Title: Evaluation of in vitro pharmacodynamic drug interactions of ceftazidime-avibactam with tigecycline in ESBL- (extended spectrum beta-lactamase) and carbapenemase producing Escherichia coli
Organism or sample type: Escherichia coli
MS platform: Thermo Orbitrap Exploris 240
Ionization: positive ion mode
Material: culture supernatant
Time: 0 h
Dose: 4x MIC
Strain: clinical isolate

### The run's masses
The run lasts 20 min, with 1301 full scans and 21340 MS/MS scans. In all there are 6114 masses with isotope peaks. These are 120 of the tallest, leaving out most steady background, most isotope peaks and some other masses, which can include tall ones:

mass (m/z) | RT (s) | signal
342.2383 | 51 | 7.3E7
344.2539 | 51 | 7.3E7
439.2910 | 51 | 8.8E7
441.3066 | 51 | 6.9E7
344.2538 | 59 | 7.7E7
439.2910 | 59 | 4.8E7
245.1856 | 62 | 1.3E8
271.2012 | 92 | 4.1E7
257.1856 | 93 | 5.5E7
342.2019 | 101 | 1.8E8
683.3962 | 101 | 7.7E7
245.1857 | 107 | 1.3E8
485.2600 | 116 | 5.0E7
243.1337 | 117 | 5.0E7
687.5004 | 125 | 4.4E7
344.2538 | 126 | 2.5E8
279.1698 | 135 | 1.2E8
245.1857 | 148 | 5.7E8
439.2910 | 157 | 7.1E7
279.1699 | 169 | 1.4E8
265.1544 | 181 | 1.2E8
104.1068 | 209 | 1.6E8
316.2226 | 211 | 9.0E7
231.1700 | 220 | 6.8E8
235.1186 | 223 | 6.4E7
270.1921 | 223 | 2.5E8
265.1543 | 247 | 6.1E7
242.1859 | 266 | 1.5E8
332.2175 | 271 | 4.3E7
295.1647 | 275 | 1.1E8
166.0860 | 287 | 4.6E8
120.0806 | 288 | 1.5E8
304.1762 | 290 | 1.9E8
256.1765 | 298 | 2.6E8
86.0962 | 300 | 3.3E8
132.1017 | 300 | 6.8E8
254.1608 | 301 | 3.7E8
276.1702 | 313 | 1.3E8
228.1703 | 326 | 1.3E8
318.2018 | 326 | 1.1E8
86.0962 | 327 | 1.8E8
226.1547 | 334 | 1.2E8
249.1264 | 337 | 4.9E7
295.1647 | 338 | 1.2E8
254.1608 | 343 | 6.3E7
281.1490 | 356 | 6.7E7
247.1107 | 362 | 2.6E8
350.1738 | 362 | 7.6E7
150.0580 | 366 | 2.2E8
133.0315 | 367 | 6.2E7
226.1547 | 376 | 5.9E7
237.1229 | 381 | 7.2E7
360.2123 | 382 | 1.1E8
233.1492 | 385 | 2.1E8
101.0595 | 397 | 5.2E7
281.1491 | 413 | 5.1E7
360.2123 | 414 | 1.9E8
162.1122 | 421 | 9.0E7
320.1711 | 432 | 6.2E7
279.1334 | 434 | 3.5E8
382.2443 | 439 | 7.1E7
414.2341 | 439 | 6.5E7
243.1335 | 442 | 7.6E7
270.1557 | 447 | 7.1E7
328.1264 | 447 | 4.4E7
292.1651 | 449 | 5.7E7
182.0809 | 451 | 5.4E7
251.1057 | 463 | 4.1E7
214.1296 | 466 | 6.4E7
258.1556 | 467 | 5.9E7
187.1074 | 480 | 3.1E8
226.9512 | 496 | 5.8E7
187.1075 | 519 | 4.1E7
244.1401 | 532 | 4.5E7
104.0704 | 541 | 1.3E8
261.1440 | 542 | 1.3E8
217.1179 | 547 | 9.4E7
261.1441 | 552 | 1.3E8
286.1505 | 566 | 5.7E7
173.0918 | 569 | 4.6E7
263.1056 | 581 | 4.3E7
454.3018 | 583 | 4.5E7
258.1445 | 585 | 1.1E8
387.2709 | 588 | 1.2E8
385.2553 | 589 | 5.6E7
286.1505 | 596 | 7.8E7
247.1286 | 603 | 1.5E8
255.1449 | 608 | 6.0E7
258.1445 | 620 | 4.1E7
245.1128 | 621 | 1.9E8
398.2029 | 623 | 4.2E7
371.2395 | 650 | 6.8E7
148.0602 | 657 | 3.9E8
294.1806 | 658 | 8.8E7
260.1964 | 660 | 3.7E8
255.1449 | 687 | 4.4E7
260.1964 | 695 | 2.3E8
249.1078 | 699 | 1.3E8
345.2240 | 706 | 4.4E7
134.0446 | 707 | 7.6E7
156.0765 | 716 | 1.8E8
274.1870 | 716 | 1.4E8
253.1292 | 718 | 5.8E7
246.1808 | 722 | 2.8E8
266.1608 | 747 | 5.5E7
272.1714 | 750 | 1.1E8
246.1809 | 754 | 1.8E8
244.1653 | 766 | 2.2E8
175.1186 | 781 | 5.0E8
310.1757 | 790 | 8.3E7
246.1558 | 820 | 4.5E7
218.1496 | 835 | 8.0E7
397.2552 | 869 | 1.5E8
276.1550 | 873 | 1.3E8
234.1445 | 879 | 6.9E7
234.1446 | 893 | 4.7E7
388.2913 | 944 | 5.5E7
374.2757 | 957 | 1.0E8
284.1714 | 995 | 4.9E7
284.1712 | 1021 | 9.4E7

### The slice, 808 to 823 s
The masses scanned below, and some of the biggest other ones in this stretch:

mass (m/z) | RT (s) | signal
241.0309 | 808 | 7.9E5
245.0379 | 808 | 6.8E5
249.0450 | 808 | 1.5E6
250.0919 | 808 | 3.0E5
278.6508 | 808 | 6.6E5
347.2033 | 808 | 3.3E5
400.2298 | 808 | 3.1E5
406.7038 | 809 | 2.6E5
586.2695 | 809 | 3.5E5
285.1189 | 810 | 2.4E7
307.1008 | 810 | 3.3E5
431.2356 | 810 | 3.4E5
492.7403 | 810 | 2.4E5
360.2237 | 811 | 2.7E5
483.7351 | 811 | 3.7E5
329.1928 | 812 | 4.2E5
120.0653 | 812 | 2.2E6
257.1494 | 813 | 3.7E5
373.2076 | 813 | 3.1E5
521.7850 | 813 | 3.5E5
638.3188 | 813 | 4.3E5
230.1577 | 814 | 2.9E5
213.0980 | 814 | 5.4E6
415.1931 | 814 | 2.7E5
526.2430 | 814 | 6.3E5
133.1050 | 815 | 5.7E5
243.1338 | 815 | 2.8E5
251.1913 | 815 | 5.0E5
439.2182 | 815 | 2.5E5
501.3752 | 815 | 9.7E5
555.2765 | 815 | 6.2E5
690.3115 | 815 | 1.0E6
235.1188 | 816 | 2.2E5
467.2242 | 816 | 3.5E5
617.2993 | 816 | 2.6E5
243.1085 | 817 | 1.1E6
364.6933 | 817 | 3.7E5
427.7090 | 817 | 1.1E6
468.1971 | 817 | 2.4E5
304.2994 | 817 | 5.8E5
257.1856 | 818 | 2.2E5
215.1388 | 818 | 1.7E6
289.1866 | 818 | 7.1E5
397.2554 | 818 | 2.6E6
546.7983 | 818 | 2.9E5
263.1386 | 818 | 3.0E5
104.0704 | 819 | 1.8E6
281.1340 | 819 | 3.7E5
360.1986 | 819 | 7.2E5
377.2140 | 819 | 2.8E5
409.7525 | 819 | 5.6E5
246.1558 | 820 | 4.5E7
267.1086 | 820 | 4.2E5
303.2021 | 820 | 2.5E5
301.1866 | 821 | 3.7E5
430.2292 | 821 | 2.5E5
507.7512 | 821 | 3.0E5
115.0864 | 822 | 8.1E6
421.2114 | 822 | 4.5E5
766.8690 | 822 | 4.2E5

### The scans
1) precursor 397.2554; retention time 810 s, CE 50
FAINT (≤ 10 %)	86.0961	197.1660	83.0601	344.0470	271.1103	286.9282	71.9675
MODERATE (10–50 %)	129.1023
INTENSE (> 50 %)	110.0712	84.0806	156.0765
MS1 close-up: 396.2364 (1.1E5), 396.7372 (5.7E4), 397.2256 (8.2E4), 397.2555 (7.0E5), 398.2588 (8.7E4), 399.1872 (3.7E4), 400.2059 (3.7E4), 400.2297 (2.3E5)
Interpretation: [M+H]+ of C18H32N6O4; a weak lead is CC(C)CC(NC(=O)C(N)CCCCN)C(=O)NC(Cc1cnc[nH]1)C(=O)O or something close to it.
Fragment ions: 83.0601 C4H7N2+; 84.0806 C5H10N+; 86.0961 C5H12N+; 110.0712 C5H8N3+; 129.1023 C6H13N2O+; 156.0765 C6H10N3O2+
Structure candidates for C18H32N6O4 [M+H]+, most likely first: CC(C)CC(NC(=O)C(N)CCCCN)C(=O)NC(Cc1cnc[nH]1)C(=O)O, p=7%; CCC(C)C(NC(=O)C(N)CCCCN)C(=O)NC(Cc1cnc[nH]1)C(=O)O, p=7%; not listed, p=86%

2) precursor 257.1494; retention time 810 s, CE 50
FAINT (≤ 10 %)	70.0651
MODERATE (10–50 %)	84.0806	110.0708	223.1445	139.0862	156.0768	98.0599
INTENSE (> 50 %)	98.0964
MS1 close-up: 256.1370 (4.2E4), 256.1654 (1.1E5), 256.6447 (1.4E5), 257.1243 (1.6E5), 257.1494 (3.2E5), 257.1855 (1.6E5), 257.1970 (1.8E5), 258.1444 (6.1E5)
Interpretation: C12H21N2O4+; most likely C12H20N2O4 as [M+H]+. No structure assigned. This scan alone may not settle the call. The spectrum may be mixed.
Fragment ions: 70.0651 C4H8N+; 84.0806 C5H10N+; 98.0599 C5H8NO+; 98.0964 C6H12N+; 139.0862 C7H11N2O+
Structure candidates for C12H20N2O4 [M+H]+, most likely first: CCC(C)C(NC(=O)CN1CCCC1=O)C(=O)O, p=9%; CC(C)CC(NC(=O)C1CCCN1C=O)C(=O)O (in silico), p=5%; CCC(C)C(NC(=O)C1CCCN1C=O)C(=O)O (in silico), p=5%; CC(C)CC(NC(=O)CN1CCCC1=O)C(=O)O, p=3%; not listed, p=78%

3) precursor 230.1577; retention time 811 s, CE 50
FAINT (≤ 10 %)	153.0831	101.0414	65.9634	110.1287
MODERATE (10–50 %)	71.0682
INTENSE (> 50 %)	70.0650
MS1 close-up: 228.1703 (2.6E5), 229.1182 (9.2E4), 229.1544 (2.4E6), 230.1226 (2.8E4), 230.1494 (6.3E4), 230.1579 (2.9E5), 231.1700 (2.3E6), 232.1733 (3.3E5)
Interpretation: Ion formula C11H21N2O3+; adduct and structure open. The selected precursor is its M+1 isotope peak.

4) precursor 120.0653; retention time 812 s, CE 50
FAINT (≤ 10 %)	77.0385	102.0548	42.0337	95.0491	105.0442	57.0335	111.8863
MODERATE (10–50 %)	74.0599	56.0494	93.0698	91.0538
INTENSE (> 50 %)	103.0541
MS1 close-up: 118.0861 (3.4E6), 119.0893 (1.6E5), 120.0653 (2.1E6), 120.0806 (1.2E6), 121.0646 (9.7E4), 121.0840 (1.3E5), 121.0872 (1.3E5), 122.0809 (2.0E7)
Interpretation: Ion formula C4H10NO3+; adduct and structure open.

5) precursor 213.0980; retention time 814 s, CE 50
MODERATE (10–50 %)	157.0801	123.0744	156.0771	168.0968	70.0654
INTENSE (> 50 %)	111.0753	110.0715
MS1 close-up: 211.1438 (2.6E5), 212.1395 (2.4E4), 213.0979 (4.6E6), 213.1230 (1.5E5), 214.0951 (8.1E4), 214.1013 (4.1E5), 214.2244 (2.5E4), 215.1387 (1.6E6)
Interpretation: Ion formula probably C8H13N4O3+.

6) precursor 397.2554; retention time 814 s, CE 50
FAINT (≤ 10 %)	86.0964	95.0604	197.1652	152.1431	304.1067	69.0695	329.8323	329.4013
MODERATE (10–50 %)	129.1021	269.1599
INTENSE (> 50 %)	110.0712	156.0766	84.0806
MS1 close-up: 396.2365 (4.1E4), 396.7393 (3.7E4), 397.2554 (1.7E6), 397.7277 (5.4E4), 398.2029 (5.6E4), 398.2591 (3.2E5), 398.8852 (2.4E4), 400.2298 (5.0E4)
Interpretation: [M+H]+ of C18H32N6O4; a weak lead is CC(C)CC(NC(=O)C(N)CCCCN)C(=O)NC(Cc1cnc[nH]1)C(=O)O or something close to it.
Fragment ions: 84.0806 C5H10N+; 86.0964 C5H12N+; 95.0604 C5H7N2+; 110.0712 C5H8N3+; 129.1021 C6H13N2O+; 156.0766 C6H10N3O2+; 197.1652 C11H21N2O+; 269.1599 C12H21N4O3+
Structure candidates for C18H32N6O4 [M+H]+, most likely first: CC(C)CC(NC(=O)C(N)CCCCN)C(=O)NC(Cc1cnc[nH]1)C(=O)O, p=7%; CCC(C)C(NC(=O)C(N)CCCCN)C(=O)NC(Cc1cnc[nH]1)C(=O)O, p=7%; not listed, p=86%

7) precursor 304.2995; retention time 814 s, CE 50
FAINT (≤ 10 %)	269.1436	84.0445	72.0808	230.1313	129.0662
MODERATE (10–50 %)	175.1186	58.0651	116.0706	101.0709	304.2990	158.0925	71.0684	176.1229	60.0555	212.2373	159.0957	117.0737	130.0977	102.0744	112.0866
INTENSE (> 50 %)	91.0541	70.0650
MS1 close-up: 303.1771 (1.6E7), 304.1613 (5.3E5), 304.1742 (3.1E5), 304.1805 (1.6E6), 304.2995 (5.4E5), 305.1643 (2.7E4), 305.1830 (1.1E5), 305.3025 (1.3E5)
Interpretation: Likely Benzododecinium, CCCCCCCCCCCC[N+](C)(C)Cc1ccccc1 or a close isomer (C21H38N, [M]+). The spectrum may be mixed.

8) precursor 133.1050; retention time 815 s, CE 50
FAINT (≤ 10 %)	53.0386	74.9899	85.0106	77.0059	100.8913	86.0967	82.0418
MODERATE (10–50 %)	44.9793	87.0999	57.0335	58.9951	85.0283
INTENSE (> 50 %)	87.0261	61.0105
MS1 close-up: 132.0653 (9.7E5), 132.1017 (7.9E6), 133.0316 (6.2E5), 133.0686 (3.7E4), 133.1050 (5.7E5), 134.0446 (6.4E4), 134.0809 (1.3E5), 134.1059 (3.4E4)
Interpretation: Ion formula C6H14NO2+; adduct and structure open. The selected precursor is its M+1 isotope peak. The spectrum may be mixed.

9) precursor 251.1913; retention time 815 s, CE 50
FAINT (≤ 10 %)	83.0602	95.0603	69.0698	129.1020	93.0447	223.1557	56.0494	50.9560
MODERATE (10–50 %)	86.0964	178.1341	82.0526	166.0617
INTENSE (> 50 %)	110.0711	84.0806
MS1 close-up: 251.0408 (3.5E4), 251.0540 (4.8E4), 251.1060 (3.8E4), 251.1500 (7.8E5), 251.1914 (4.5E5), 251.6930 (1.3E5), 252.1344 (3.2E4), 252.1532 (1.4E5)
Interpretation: Low-mass fragments fit 86.0964 C5H12N+. Possible markers: 86.0964 (leucine or isoleucine immonium). The spectrum may be mixed.

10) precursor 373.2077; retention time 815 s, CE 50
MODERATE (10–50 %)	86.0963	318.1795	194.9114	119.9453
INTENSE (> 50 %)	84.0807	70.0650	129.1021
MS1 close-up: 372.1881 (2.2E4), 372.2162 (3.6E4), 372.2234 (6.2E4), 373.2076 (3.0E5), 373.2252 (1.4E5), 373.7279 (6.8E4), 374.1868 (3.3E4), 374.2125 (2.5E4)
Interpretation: Ion formula probably C16H29N4O6+.
Fragment ions: 70.0650 C4H8N+; 84.0807 C5H10N+; 86.0963 C5H12N+; 129.1021 C6H13N2O+

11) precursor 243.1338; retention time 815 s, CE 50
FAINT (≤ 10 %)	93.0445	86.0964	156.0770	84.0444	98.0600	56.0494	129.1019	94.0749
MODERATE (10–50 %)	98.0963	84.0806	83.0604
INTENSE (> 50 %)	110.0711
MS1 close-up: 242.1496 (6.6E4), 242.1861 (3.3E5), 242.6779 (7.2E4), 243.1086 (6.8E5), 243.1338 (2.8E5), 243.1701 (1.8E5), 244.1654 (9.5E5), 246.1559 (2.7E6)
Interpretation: Ion formula C11H19N2O4+; adduct and structure open. This scan alone may not settle the call. The spectrum may be mixed.

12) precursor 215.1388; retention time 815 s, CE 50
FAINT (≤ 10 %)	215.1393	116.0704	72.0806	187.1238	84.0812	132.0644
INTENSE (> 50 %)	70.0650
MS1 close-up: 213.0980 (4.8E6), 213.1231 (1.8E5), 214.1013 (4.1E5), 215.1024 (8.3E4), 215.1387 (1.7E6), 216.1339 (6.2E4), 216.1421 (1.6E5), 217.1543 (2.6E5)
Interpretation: Likely H-Pro-Val-OH, CC(C)C(NC(=O)C1CCCN1)C(=O)O or a close isomer (C10H18N2O3, [M+H]+). Class: Carboxylic acids and derivatives.
Fragment ions: 70.0650 C4H8N+; 215.1393 C10H19N2O3+ precursor

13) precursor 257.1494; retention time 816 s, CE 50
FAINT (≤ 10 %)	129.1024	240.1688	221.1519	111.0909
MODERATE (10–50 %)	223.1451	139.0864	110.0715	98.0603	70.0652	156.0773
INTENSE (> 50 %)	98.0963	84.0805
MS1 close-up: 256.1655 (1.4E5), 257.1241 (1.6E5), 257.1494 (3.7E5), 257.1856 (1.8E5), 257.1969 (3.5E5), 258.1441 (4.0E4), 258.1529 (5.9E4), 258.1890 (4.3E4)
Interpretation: C12H21N2O4+; most likely C12H20N2O4 as [M+H]+. No structure assigned. This scan alone may not settle the call. The spectrum may be mixed.
Fragment ions: 70.0652 C4H8N+; 84.0805 C5H10N+; 98.0603 C5H8NO+; 98.0963 C6H12N+; 111.0909 C6H11N2+; 129.1024 C6H13N2O+; 139.0864 C7H11N2O+
Structure candidates for C12H20N2O4 [M+H]+, most likely first: CCC(C)C(NC(=O)CN1CCCC1=O)C(=O)O, p=9%; CC(C)CC(NC(=O)C1CCCN1C=O)C(=O)O (in silico), p=5%; CCC(C)C(NC(=O)C1CCCN1C=O)C(=O)O (in silico), p=5%; CC(C)CC(NC(=O)CN1CCCC1=O)C(=O)O, p=3%; not listed, p=78%

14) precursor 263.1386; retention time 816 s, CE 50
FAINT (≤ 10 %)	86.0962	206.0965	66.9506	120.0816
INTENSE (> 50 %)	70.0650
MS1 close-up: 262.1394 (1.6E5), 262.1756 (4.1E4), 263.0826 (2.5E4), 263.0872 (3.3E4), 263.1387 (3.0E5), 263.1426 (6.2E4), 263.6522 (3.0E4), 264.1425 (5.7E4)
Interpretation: C14H19N2O3+; most likely C14H18N2O3 as [M+H]+. No structure assigned. Class: Carboxylic acids and derivatives.
Fragment ions: 70.0650 C4H8N+; 86.0962 C5H12N+; 120.0816 C8H10N+
Structure candidates for C14H18N2O3 [M+H]+, most likely first: Prolylyphenylalanine, O=C(O)C(Cc1ccccc1)NC(=O)C1CCCN1, p=35%; not listed, p=65%

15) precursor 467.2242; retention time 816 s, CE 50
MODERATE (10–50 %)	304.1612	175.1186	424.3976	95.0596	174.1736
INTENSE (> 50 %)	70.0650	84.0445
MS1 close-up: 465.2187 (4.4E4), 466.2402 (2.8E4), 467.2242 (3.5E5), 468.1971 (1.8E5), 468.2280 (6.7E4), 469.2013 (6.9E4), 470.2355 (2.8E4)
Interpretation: [M+H]+ of C20H30N6O7; a weak lead is Arg-Glu-Tyr, NC(N)=NCCCC(N)C(=O)NC(CCC(=O)O)C(=O)NC(Cc1ccc(O)cc1)C(=O)O or something close to it. This scan alone may not settle the call.
Fragment ions: 70.0650 C4H8N+; 84.0445 C4H6NO+; 95.0596 C5H7N2+; 175.1186 C6H15N4O2+; 304.1612 C11H22N5O5+
Structure candidates for C20H30N6O7 [M+H]+, most likely first: Arg-Glu-Tyr, NC(N)=NCCCC(N)C(=O)NC(CCC(=O)O)C(=O)NC(Cc1ccc(O)cc1)C(=O)O, p=21%; Glu-Arg-Tyr, NC(N)=NCCCC(NC(=O)C(N)CCC(=O)O)C(=O)NC(Cc1ccc(O)cc1)C(=O)O, p=3%; not listed, p=76%

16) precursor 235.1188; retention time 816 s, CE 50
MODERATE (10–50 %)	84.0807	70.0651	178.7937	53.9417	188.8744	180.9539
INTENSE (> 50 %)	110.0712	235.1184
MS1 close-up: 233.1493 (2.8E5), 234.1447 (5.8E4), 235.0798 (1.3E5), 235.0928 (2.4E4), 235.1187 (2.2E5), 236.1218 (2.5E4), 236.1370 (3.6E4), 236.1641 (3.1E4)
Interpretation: [M+H]+ of C11H14N4O2; best candidate, uncertain: Cyclo(his-pro), O=C1C(Cc2cnc[nH]2)N=C(O)C2CCCN12.
Fragment ions: 70.0651 C4H8N+; 84.0807 C5H10N+; 110.0712 C5H8N3+; 235.1184 C11H15N4O2+ precursor
Structure candidates for C11H14N4O2 [M+H]+, most likely first: Cyclo(his-pro), O=C1C(Cc2cnc[nH]2)N=C(O)C2CCCN12, p=67%; not listed, p=33%

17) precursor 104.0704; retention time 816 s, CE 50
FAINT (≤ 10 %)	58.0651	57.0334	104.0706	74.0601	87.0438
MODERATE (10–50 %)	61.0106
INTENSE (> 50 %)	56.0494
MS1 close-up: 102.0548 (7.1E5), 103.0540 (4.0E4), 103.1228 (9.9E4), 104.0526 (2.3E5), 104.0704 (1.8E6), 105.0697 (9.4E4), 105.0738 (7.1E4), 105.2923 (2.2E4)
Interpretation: C4H10NO2+; most likely C4H9NO2 as [M+H]+. No structure assigned.
Fragment ions: 56.0494 C3H6N+ loss of CH4O2; 57.0334 C3H5O+ loss of CH5NO; 58.0651 C3H8N+ loss of CH2O2; 74.0601 C3H8NO+ loss of CH2O; 87.0438 C4H7O2+ loss of NH3; 104.0706 C4H10NO2+ precursor
Structure candidates for C4H9NO2 [M+H]+, most likely first: (3-aminooxetan-3-yl)methanol, NC1(CO)COC1, p=11%; not listed, p=89%

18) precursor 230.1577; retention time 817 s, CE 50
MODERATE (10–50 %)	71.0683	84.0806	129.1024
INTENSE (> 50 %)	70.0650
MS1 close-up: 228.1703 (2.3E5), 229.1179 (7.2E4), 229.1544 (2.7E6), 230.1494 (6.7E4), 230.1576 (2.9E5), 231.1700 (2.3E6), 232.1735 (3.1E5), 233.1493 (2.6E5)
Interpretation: C11H21N2O3+; most likely C11H20N2O3 as [M+H]+. No structure assigned. The selected precursor is its M+1 isotope peak.

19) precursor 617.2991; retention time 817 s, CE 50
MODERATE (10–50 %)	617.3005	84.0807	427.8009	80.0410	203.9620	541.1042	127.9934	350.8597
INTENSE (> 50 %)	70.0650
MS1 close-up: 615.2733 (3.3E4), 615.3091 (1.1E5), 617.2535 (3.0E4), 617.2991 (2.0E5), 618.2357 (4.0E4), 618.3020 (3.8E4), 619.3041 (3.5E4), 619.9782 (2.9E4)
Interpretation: Low-mass fragments fit 84.0807 C5H10N+, 70.0650 C4H8N+. Possible markers: 84.0807 (lysine or pipecolate immonium), 70.0650 (proline immonium).

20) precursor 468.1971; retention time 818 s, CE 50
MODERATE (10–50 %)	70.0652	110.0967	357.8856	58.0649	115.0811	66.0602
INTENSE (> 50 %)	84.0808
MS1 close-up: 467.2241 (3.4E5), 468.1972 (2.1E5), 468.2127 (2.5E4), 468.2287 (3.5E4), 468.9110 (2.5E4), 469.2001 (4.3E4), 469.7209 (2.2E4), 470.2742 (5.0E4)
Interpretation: Formula candidates: C21H30N3O9+ 0.72. The first would be C21H29N3O9 as [M+H]+. If C21H30N3O9+: fragments: 110.0967 C7H12N+, 84.0808 C5H10N+, 70.0652 C4H8N+, 58.0649 C3H8N+.

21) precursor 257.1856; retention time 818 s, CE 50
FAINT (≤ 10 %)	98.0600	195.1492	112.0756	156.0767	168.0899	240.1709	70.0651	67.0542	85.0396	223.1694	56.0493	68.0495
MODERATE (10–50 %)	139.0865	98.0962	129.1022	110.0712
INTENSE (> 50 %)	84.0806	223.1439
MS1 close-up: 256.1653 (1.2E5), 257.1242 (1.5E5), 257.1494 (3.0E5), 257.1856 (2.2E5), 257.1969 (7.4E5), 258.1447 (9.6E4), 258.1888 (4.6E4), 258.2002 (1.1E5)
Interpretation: Ion formula probably C13H25N2O3+. The spectrum may be mixed.
Fragment ions: 56.0493 C3H6N+; 67.0542 C5H7+; 70.0651 C4H8N+; 84.0806 C5H10N+; 85.0396 C3H5N2O+; 98.0600 C5H8NO+; 98.0962 C6H12N+; 112.0756 C6H10NO+; 129.1022 C6H13N2O+; 139.0865 C7H11N2O+; 195.1492 C11H19N2O+ loss of C2H6O2; 223.1439 C12H19N2O2+

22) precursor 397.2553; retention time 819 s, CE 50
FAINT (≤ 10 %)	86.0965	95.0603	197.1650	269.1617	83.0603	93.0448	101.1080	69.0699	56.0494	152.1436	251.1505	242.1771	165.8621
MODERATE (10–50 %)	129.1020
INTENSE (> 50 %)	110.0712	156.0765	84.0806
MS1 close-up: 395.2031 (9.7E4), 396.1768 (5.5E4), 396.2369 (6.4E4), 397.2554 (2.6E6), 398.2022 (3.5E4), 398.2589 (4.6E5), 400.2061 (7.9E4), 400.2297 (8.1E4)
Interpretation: [M+H]+ of C18H32N6O4; a weak lead is CC(C)CC(NC(=O)C(Cc1cnc[nH]1)NC(=O)C(N)CCCCN)C(=O)O or something close to it.
Fragment ions: 83.0603 C4H7N2+; 84.0806 C5H10N+; 86.0965 C5H12N+; 95.0603 C5H7N2+; 110.0712 C5H8N3+; 129.1020 C6H13N2O+; 156.0765 C6H10N3O2+; 197.1650 C11H21N2O+

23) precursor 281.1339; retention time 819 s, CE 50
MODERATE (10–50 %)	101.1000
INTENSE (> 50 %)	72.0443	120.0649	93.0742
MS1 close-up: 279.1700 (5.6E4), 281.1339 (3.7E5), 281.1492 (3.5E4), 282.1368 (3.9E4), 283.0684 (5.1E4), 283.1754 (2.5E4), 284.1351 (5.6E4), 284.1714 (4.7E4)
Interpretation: Ion formula probably C10H21N2O7+. This scan alone may not settle the call.
Fragment ions: 72.0443 C3H6NO+; 120.0649 C4H10NO3+
Structure candidates for C10H20N2O7 [M+H]+, most likely first: CC(O)C(N)C(=O)OC1OC(CO)C(O)C(O)C1N, p=11%; not listed, p=89%

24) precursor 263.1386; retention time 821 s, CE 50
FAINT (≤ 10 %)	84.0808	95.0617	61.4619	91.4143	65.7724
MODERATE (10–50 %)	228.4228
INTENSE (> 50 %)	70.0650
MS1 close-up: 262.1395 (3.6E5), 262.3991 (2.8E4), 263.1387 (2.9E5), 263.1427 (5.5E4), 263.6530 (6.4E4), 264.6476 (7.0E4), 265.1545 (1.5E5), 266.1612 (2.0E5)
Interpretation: Ion formula probably C14H19N2O3+.
Fragment ions: 70.0650 C4H8N+; 84.0808 C5H10N+

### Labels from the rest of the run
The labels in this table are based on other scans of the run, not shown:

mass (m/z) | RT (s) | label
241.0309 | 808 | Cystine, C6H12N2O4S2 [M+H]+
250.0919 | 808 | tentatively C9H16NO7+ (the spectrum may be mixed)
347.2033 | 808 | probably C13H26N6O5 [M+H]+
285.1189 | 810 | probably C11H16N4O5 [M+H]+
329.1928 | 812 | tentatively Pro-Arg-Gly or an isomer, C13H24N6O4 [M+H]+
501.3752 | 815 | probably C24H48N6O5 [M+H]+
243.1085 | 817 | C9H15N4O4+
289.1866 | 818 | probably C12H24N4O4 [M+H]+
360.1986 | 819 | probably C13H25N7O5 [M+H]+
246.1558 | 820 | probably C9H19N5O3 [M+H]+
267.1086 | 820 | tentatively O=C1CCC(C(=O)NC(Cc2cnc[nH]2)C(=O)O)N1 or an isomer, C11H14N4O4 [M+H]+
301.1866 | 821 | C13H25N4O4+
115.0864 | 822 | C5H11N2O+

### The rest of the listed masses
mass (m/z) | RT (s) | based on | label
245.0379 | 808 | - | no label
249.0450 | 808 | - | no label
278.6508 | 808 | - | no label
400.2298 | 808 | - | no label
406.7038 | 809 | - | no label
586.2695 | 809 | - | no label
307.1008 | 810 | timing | probably [M+Na]+ of the molecule that gives 285.1189 (C11H16N4O5)
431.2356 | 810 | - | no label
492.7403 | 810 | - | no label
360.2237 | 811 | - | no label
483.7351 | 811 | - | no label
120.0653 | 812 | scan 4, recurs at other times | probably C4H10NO3+ (perhaps background, or a peak's tail)
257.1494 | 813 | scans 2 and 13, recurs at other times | probably C12H20N2O4 [M+H]+ (the spectrum may be mixed) (perhaps background, or a peak's tail)
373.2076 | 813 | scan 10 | tentatively C16H29N4O6+
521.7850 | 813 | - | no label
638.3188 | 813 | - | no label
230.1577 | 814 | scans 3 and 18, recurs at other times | perhaps an isotope peak of C11H21N2O3+ (perhaps background, or a peak's tail)
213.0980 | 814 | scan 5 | tentatively C8H13N4O3+
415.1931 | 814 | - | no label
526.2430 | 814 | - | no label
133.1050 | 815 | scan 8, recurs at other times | perhaps an isotope peak of C6H14NO2+ (perhaps background, or a peak's tail)
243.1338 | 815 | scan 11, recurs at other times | probably C11H19N2O4+ (the spectrum may be mixed) (perhaps background, or a peak's tail)
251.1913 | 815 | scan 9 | no label
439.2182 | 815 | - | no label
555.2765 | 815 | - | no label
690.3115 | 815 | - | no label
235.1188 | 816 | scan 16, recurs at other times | tentatively Cyclo(his-pro), C11H14N4O2 [M+H]+ (perhaps background, or a peak's tail)
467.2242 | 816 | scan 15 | tentatively Arg-Glu-Tyr or an isomer, C20H30N6O7 [M+H]+
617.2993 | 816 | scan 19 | no label
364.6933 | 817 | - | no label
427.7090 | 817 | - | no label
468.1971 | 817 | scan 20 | no label
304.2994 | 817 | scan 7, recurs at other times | likely Benzododecinium or an isomer, C21H38N [M]+ (the spectrum may be mixed), usually a lab contaminant (perhaps background, or a peak's tail)
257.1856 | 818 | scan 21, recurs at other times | tentatively C13H25N2O3+ (the spectrum may be mixed) (perhaps background, or a peak's tail)
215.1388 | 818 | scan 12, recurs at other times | likely H-Pro-Val-OH or an isomer, C10H18N2O3 [M+H]+ (perhaps background, or a peak's tail)
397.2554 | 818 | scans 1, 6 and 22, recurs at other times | tentatively CC(C)CC(NC(=O)C(N)CCCCN)C(=O)NC(Cc1cnc[nH]1)C(=O)O or an isomer, C18H32N6O4 [M+H]+ (perhaps background, or a peak's tail)
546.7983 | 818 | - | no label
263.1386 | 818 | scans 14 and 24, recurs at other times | probably C14H18N2O3 [M+H]+ (perhaps background, or a peak's tail)
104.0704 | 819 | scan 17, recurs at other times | probably C4H9NO2 [M+H]+ (perhaps background, or a peak's tail)
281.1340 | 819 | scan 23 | tentatively C10H21N2O7+
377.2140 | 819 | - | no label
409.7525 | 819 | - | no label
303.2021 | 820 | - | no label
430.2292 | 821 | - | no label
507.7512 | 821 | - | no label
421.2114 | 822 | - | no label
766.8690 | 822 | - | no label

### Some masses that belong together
- At 810 s, 2 masses probably come from one molecule, C11H16N4O5: 285.1189 [M+H]+ and 307.1008 [M+Na]+.